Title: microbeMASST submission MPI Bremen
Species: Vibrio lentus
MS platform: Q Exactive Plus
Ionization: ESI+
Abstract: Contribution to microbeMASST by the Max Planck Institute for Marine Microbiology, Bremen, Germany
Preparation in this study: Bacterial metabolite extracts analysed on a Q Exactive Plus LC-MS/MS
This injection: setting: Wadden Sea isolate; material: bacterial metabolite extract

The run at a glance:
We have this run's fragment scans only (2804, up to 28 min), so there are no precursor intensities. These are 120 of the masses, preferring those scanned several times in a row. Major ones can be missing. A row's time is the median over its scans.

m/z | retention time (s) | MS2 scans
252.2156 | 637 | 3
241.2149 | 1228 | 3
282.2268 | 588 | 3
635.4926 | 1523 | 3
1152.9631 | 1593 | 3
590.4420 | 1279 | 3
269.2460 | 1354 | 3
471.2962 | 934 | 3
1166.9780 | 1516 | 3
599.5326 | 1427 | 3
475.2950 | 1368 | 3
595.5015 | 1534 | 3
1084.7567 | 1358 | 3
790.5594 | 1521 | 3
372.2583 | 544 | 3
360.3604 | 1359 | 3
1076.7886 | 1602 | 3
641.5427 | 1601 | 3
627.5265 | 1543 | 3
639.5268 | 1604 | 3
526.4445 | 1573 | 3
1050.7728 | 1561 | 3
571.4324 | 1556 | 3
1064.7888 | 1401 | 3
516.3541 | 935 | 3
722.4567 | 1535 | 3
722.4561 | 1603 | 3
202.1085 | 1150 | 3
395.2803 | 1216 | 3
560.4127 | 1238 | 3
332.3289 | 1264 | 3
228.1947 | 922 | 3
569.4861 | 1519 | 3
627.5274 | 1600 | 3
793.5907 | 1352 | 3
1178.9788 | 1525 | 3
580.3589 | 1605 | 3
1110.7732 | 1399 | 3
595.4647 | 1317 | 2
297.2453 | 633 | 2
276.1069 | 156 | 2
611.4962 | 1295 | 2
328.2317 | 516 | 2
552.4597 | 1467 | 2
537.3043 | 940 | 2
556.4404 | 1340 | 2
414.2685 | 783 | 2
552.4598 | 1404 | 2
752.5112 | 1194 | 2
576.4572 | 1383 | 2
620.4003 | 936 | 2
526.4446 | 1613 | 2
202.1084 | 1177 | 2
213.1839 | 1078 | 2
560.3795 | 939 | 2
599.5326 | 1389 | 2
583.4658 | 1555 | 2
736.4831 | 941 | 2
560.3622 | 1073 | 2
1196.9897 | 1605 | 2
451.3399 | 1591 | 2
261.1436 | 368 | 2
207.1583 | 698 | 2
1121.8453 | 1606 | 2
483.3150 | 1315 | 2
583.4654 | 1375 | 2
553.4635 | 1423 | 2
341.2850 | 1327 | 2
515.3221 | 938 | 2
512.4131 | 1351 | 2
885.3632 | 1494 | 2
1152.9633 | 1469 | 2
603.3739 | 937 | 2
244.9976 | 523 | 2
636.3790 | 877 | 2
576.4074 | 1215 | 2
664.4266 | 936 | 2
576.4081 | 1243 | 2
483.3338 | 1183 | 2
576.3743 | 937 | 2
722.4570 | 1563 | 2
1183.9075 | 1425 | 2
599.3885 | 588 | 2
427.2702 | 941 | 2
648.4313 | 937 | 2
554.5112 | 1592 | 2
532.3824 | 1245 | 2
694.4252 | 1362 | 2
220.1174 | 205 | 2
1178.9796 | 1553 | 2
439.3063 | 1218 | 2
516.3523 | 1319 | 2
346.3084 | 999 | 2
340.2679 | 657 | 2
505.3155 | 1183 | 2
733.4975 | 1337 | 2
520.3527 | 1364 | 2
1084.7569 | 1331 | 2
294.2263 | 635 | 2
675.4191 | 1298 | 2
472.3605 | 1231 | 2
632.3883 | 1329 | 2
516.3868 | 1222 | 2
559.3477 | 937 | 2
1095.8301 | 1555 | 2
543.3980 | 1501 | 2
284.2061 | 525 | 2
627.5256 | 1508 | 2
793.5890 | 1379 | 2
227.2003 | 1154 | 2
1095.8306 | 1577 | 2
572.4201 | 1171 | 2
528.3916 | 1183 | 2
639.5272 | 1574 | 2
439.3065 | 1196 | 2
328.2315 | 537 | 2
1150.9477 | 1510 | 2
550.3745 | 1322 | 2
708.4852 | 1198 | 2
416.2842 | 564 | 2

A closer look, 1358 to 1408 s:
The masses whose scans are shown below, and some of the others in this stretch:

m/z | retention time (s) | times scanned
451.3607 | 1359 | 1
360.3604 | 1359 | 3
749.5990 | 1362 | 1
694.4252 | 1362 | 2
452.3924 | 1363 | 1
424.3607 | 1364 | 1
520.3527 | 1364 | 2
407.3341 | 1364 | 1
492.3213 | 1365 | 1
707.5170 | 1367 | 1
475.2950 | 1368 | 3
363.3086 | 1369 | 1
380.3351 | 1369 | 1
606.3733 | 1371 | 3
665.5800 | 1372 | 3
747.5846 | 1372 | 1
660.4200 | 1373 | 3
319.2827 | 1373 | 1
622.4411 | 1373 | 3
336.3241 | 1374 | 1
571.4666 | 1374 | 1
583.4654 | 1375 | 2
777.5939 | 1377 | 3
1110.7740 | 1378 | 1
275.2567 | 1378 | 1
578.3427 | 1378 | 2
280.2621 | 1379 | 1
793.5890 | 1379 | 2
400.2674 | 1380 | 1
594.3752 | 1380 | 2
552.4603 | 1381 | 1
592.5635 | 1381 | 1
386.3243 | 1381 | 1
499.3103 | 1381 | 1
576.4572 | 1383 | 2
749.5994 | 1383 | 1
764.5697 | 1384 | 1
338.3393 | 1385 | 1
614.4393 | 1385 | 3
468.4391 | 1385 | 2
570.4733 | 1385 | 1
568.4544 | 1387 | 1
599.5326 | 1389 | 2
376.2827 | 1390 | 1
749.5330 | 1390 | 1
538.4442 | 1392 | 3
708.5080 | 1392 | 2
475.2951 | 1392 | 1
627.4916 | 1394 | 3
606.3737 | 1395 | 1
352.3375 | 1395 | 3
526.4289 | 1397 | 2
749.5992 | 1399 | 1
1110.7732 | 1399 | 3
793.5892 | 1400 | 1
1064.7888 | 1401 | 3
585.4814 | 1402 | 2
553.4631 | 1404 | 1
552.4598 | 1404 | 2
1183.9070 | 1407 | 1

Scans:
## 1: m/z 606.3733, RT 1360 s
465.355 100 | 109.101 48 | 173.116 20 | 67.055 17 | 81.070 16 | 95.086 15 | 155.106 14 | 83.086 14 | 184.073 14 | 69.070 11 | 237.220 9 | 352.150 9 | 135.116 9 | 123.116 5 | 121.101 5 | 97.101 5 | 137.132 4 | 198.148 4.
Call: The ion is C30H57NO9P+. Likely class: Glycerophospholipids.
Annotated peaks: m/z 67.055 C5H7+; m/z 69.070 C5H9+; m/z 81.070 C6H9+; m/z 83.086 C6H11+; m/z 95.086 C7H11+; m/z 97.101 C7H13+; m/z 109.101 C8H13+; m/z 121.101 C9H13+; m/z 123.116 C9H15+; m/z 135.116 C10H15+; m/z 137.132 C10H17+; m/z 155.106 C9H15O2+; m/z 173.116 C9H17O3+; m/z 184.073 C5H15NO4P+; m/z 198.148 C11H20NO2+; m/z 237.220 C16H29O+; m/z 465.355 C28H49O5+

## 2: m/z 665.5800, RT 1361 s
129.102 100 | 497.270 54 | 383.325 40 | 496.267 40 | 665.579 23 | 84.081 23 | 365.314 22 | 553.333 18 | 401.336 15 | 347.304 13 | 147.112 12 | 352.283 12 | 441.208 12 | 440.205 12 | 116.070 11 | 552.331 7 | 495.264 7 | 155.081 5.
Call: Likely formula C40H76N2O5 ([M+H]+, ion C40H77N2O5+). Likely class: Carboxylic acids and derivatives. This scan alone may not settle the call.
Candidates for C40H76N2O5 [M+H]+, with the chance of each: CCCCCCCCCCCCCC(CC(=O)NC(CCCN)C(=O)O)OC(=O)CCCCCCCCCC1CC1CCCCCC 0.13; CCCCCCC=CCCCCCCCC(=O)OC(CCCCCCCCCC)CCCCCCCC(=O)NC(CCCN)C(=O)O 0.06; CCCCCCCCCC=CCCCCCCCC(=O)OC(CCCCCCCC)CCCCCCC(=O)NC(CCCN)C(=O)O 0.05; not listed 0.76
Annotated peaks: m/z 84.081 C5H10N+; m/z 116.070 C5H10NO2+; m/z 129.102 C6H13N2O+; m/z 147.112 C6H15N2O2+; m/z 155.081 C7H11N2O2+; m/z 347.304 C22H39N2O+; m/z 352.283 C21H38NO3+; m/z 365.314 C22H41N2O2+; m/z 383.325 C22H43N2O3+; m/z 401.336 C22H45N2O4+; m/z 665.579 precursor

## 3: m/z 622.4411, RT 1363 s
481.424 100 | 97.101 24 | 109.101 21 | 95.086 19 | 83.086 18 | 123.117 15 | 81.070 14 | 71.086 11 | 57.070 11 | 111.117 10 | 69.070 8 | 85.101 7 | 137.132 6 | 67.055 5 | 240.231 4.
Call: Level 3: PE 27:0 | C32H64NO8P | [M+H]+.
Annotated peaks: m/z 57.070 C4H9+; m/z 67.055 C5H7+; m/z 69.070 C5H9+; m/z 71.086 C5H11+; m/z 81.070 C6H9+; m/z 83.086 C6H11+; m/z 85.101 C6H13+; m/z 95.086 C7H11+; m/z 97.101 C7H13+; m/z 109.101 C8H13+; m/z 111.117 C8H15+; m/z 123.117 C9H15+; m/z 137.132 C10H17+; m/z 481.424 C30H57O4+

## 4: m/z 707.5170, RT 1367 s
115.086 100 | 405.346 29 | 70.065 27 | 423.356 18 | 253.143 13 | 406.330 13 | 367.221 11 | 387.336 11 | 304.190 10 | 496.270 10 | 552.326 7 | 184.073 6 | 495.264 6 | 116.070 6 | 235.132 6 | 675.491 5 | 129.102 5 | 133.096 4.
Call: Tentative composition C40H71N2O8+.
Annotated peaks: m/z 70.065 C4H8N+; m/z 115.086 C5H11N2O+; m/z 116.070 C5H10NO2+; m/z 129.102 C6H13N2O+; m/z 133.096 C5H13N2O2+; m/z 235.132 C14H19O3+; m/z 253.143 C14H21O4+; m/z 304.190 C18H26NO3+; m/z 367.221 C19H31N2O5+; m/z 387.336 C25H43N2O+; m/z 405.346 C25H45N2O2+; m/z 406.330 C25H44NO3+; m/z 423.356 C25H47N2O3+; m/z 675.491 C39H67N2O7+ loss of CH4O

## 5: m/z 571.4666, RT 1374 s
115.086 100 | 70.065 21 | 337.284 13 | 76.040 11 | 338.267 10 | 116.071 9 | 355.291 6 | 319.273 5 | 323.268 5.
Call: Small ions: 116.071 C5H10NO2+, 115.086 C5H11N2O+, 76.040 C2H6NO2+, 70.065 C4H8N+. No confident formula. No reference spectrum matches.

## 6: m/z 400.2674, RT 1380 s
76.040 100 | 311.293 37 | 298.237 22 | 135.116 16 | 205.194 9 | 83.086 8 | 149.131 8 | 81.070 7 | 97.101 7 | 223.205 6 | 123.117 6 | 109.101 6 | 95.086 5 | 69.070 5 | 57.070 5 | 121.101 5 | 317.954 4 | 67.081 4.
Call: Likely formula C21H37NO6 ([M+H]+, ion C21H38NO6+). Likely class: Carboxylic acids and derivatives.
Annotated peaks: m/z 57.070 C4H9+; m/z 69.070 C5H9+; m/z 76.040 C2H6NO2+; m/z 81.070 C6H9+; m/z 83.086 C6H11+; m/z 95.086 C7H11+; m/z 97.101 C7H13+; m/z 109.101 C8H13+; m/z 121.101 C9H13+; m/z 123.117 C9H15+; m/z 135.116 C10H15+; m/z 149.131 C11H17+; m/z 223.205 C15H27O+; m/z 298.237 C17H32NO3+

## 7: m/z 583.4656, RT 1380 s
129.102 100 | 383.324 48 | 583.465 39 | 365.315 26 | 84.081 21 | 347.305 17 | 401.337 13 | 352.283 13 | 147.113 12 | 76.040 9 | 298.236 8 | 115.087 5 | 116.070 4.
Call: Small ions: 147.113 C6H15N2O2+, 129.102 C6H13N2O+, 84.081 C5H10N+, 76.040 C2H6NO2+. No confident formula. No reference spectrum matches.

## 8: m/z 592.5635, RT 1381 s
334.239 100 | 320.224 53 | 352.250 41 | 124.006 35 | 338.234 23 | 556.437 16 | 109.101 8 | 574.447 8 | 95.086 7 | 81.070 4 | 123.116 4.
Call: Tentative composition C38H74NO3+. Some main peaks are unassigned, so the spectrum may be mixed.

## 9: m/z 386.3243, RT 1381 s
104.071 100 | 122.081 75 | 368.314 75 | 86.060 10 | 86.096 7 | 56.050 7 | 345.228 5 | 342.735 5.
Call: The ion is C22H44NO4+. Likely class: Fatty Acyls.
Annotated peaks: m/z 56.050 C3H6N+; m/z 86.060 C4H8NO+; m/z 86.096 C5H12N+; m/z 104.071 C4H10NO2+; m/z 122.081 C4H12NO3+; m/z 368.314 C22H42NO3+ loss of H2O

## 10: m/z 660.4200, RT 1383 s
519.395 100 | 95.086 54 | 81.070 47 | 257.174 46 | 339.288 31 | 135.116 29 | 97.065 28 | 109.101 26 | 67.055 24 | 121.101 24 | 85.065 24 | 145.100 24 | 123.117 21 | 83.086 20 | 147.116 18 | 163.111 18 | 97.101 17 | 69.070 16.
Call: The ion is C36H63KNO7+. Another ion of the same compound would help confirm this.
Annotated peaks: m/z 67.055 C5H7+; m/z 69.070 C5H9+; m/z 81.070 C6H9+; m/z 83.086 C6H11+; m/z 85.065 C5H9O+; m/z 95.086 C7H11+; m/z 97.065 C6H9O+; m/z 97.101 C7H13+; m/z 109.101 C8H13+; m/z 121.101 C9H13+; m/z 123.117 C9H15+; m/z 135.116 C10H15+; m/z 145.100 C11H13+; m/z 147.116 C11H15+; m/z 163.111 C11H15O+; m/z 257.174 C14H25O4+; m/z 339.288 C21H39O3+; m/z 519.395 C34H56KO+

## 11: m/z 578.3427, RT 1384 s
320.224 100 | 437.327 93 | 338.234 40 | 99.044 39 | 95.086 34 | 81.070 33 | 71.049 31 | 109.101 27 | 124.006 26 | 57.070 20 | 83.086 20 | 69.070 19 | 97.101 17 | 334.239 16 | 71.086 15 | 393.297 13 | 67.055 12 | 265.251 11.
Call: The ion is C28H53NO9P+. Likely class: Glycerophospholipids. This scan alone may not settle the call.
Annotated peaks: m/z 57.070 C4H9+; m/z 67.055 C5H7+; m/z 69.070 C5H9+; m/z 71.049 C4H7O+; m/z 71.086 C5H11+; m/z 81.070 C6H9+; m/z 83.086 C6H11+; m/z 95.086 C7H11+; m/z 97.101 C7H13+; m/z 99.044 C5H7O2+; m/z 109.101 C8H13+; m/z 437.327 C26H45O5+

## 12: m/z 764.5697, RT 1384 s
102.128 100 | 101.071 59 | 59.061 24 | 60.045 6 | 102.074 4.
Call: Small ions: 102.128 C6H16N+, 101.071 C4H9N2O+, 60.045 C2H6NO+, 59.061 C2H7N2+. No confident formula. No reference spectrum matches.

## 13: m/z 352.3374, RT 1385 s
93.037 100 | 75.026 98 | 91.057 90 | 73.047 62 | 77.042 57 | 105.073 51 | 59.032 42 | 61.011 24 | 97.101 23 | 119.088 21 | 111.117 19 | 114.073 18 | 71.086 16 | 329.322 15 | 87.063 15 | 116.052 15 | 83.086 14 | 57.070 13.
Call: Small ions: 111.117 C8H15+, 97.101 C7H13+, 83.086 C6H11+, 71.086 C5H11+, 57.070 C4H9+. No confident formula. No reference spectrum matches.

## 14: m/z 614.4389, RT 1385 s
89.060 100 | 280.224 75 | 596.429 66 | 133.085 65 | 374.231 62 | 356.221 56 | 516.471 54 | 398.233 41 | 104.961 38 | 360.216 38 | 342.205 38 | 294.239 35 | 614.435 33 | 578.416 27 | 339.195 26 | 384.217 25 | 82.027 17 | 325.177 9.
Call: Precursor loses H2O to 596.429. Small ions: 89.060 C4H9O2+. No confident formula. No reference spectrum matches.

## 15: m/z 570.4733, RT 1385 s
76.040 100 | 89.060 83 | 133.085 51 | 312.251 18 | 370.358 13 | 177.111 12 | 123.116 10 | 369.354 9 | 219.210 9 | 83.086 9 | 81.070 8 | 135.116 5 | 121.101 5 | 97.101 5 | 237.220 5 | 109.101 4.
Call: Small ions: 135.116 C10H15+, 133.085 C6H13O3+, 123.116 C9H15+, 89.060 C4H9O2+, 83.086 C6H11+, 81.070 C6H9+, 76.040 C2H6NO2+. No confident formula. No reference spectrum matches.

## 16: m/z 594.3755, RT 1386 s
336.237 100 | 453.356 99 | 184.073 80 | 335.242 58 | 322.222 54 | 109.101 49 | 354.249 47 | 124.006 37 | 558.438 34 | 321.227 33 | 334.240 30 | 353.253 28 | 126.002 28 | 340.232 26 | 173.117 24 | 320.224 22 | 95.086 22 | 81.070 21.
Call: Tentative composition C29H57NO9P+. Likely class: Glycerophospholipids.
Annotated peaks: m/z 81.070 C6H9+; m/z 95.086 C7H11+; m/z 109.101 C8H13+; m/z 173.117 C9H17O3+; m/z 184.073 C5H15NO4P+; m/z 321.227 C16H33O6+; m/z 322.222 C15H32NO6+; m/z 335.242 C17H35O6+; m/z 336.237 C16H34NO6+; m/z 453.356 C27H49O5+

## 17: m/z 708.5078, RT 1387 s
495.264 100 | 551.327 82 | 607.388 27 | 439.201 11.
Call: Ranked ion formulas (unconfirmed): C44H71NO4P+, score 0.10. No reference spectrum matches.

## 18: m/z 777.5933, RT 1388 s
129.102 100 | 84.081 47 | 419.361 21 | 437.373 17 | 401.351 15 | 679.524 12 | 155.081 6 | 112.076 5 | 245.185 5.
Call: Small ions: 129.102 C6H13N2O+, 84.081 C5H10N+. No confident formula. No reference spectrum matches.

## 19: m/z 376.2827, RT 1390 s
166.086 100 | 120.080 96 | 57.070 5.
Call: N-Tetradecanoylphenylalanine, C23H37NO3, [M+H]+, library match (level 2). SMILES CCCCCCCCCCCCCC(=O)NC(Cc1ccccc1)C(=O)O Branching and double-bond position are not determined by this spectrum.
Annotated peaks: m/z 57.070 C4H9+; m/z 120.080 C8H10N+; m/z 166.086 C9H12NO2+

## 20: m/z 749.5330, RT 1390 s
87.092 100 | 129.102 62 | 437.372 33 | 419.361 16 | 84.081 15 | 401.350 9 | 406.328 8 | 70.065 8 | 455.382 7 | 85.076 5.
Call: Small ions: 129.102 C6H13N2O+, 87.092 C4H11N2+, 85.076 C4H9N2+, 84.081 C5H10N+, 70.065 C4H8N+. No confident formula. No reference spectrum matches.

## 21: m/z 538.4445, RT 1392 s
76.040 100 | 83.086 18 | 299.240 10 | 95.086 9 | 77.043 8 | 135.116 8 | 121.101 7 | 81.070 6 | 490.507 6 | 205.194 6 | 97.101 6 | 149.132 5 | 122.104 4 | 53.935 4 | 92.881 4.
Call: Likely formula C32H59NO5 ([M+H]+, ion C32H60NO5+). Likely class: Carboxylic acids and derivatives.
Annotated peaks: m/z 76.040 C2H6NO2+; m/z 81.070 C6H9+; m/z 83.086 C6H11+; m/z 95.086 C7H11+; m/z 97.101 C7H13+; m/z 121.101 C9H13+; m/z 135.116 C10H15+; m/z 149.132 C11H17+

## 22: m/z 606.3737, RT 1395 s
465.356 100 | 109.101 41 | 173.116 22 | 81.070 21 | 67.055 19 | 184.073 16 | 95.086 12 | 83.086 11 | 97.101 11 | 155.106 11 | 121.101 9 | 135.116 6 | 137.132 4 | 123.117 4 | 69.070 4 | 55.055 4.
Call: The ion is C30H57NO9P+. Likely class: Glycerophospholipids.
Annotated peaks: m/z 55.055 C4H7+; m/z 67.055 C5H7+; m/z 69.070 C5H9+; m/z 81.070 C6H9+; m/z 83.086 C6H11+; m/z 95.086 C7H11+; m/z 97.101 C7H13+; m/z 109.101 C8H13+; m/z 121.101 C9H13+; m/z 123.117 C9H15+; m/z 135.116 C10H15+; m/z 137.132 C10H17+; m/z 155.106 C9H15O2+; m/z 173.116 C9H17O3+; m/z 184.073 C5H15NO4P+; m/z 465.356 C28H49O5+

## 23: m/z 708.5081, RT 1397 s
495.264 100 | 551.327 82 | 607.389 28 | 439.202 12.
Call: Ranked ion formulas (unconfirmed): C44H71NO4P+, score 0.10. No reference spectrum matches.

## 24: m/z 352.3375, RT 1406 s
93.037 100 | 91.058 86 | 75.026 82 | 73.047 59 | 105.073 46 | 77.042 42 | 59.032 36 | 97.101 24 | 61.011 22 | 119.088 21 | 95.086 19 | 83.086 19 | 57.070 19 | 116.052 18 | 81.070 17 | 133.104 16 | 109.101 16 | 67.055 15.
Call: Small ions: 109.101 C8H13+, 97.101 C7H13+, 95.086 C7H11+, 83.086 C6H11+, 81.070 C6H9+, 67.055 C5H7+. No confident formula. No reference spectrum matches.

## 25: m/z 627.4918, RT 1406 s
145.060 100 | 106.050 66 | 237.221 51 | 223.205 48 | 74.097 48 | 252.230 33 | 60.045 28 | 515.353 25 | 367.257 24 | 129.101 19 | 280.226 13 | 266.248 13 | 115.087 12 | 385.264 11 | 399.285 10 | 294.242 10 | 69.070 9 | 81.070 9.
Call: Likely formula C35H66N2O7 ([M+H]+, ion C35H67N2O7+). Likely class: Carboxylic acids and derivatives.
Candidates for C35H66N2O7 [M+H]+, with the chance of each: CCCCCCCCCCCCCCC(=O)OC(CCCCCCC)CCCCCCC(=O)NCC(=O)NC(CO)C(=O)O 0.09; NAGlySer 14:0/16:0, CCCCCCCCCCCCCC(=O)OC(CCCCCCCC)CCCCCCC(=O)NCC(=O)NC(CO)C(=O)O 0.05; CC(C)CCCCCCCCCCC(=O)OC(CCCCCCCCCCC(C)C)CC(=O)NCC(=O)NC(CO)C(=O)O (in silico) 0.03; not listed 0.83
Annotated peaks: m/z 60.045 C2H6NO+; m/z 69.070 C5H9+; m/z 74.097 C4H12N+; m/z 81.070 C6H9+; m/z 106.050 C3H8NO3+; m/z 115.087 C5H11N2O+; m/z 129.101 C6H13N2O+; m/z 145.060 C5H9N2O3+; m/z 223.205 C15H27O+; m/z 237.221 C16H29O+; m/z 266.248 C17H32NO+; m/z 280.226 C17H30NO2+; m/z 294.242 C18H32NO2+; m/z 399.285 C21H39N2O5+

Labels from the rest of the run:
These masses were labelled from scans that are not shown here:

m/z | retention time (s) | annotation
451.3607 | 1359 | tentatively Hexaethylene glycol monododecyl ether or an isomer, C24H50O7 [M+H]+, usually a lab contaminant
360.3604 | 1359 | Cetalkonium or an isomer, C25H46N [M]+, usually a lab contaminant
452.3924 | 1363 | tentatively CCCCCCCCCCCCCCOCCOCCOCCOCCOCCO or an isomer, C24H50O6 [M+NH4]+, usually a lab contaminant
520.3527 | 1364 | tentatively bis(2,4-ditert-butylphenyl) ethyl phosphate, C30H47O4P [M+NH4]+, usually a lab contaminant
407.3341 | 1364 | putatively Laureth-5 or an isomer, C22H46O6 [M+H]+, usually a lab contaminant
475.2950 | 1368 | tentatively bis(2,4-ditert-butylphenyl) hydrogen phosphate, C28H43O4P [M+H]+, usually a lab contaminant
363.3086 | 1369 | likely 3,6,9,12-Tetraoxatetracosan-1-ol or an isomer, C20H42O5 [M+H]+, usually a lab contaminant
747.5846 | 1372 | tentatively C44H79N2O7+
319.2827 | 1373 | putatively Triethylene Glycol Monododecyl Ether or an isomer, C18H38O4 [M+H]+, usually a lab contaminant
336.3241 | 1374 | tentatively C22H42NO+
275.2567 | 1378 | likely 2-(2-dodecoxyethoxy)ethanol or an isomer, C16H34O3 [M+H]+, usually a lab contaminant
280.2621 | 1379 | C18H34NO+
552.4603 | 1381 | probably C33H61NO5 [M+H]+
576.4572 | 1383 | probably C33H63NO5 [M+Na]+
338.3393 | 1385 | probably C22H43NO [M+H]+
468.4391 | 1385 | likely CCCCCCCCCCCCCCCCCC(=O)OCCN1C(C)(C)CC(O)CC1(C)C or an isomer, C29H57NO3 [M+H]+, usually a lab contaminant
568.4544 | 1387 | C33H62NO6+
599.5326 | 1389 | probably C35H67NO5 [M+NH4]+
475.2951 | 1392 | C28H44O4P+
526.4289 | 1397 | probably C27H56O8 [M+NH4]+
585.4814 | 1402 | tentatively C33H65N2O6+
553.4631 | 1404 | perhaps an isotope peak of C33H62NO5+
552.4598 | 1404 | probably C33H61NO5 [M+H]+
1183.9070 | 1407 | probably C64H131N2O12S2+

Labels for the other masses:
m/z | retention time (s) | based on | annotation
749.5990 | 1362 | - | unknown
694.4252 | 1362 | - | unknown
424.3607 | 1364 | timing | probably [M+NH4]+ of the molecule that gives 407.3341 (putatively Laureth-5 or an isomer), usually a lab contaminant
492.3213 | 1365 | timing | probably [M+NH4]+ of the molecule that gives 475.2950 (C28H43O4P), usually a lab contaminant
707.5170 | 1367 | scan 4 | tentatively C40H71N2O8+
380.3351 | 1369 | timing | probably [M+NH4]+ of the molecule that gives 363.3086 (likely 3,6,9,12-Tetraoxatetracosan-1-ol or an isomer), usually a lab contaminant
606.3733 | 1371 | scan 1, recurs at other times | C30H57NO9P+ (perhaps background, or a peak's tail)
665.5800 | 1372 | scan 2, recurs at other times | probably C40H76N2O5 [M+H]+ (perhaps background, or a peak's tail)
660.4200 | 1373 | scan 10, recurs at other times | probably C36H63KNO7+ (perhaps background, or a peak's tail)
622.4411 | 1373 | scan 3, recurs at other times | PE 27:0, C32H64NO8P [M+H]+ (perhaps background, or a peak's tail)
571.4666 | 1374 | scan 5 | unknown
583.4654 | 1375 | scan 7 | unknown
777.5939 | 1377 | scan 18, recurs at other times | unknown (perhaps background, or a peak's tail)
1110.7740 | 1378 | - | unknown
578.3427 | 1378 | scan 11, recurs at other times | probably C28H53NO9P+ (perhaps background, or a peak's tail)
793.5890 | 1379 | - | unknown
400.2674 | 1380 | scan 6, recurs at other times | probably C21H37NO6 [M+H]+ (perhaps background, or a peak's tail)
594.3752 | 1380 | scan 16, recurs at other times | tentatively C29H57NO9P+ (perhaps background, or a peak's tail)
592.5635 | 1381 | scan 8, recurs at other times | tentatively C38H74NO3+ (the spectrum may be mixed) (perhaps background, or a peak's tail)
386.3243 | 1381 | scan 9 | C22H44NO4+
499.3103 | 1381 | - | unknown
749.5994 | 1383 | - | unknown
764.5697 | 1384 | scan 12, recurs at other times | unknown (perhaps background, or a peak's tail)
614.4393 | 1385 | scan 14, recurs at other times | unknown (perhaps background, or a peak's tail)
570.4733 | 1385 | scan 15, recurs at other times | unknown (perhaps background, or a peak's tail)
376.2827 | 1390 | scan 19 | putatively N-Tetradecanoylphenylalanine or an isomer, C23H37NO3 [M+H]+
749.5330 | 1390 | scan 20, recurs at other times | unknown (perhaps background, or a peak's tail)
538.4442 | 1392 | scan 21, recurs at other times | probably C32H59NO5 [M+H]+ (perhaps background, or a peak's tail)
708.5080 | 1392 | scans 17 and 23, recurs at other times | unknown (perhaps background, or a peak's tail)
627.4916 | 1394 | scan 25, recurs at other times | probably C35H66N2O7 [M+H]+ (perhaps background, or a peak's tail)
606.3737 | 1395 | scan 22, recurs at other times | C30H57NO9P+ (perhaps background, or a peak's tail)
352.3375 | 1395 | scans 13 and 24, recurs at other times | unknown (perhaps background, or a peak's tail)
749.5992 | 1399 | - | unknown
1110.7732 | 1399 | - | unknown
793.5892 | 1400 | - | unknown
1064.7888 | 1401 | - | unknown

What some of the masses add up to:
- At 1364 s, 2 masses probably come from one molecule, putatively Laureth-5 or an isomer (C22H46O6), usually a lab contaminant: 407.3341 [M+H]+ and 424.3607 [M+NH4]+.
- At 1368 s, 2 masses probably come from one molecule, tentatively bis(2,4-ditert-butylphenyl) hydrogen phosphate (C28H43O4P), usually a lab contaminant: 475.2950 [M+H]+ and 492.3213 [M+NH4]+.
- At 1369 s, 2 masses probably come from one molecule, likely 3,6,9,12-Tetraoxatetracosan-1-ol or an isomer (C20H42O5), usually a lab contaminant: 363.3086 [M+H]+ and 380.3351 [M+NH4]+.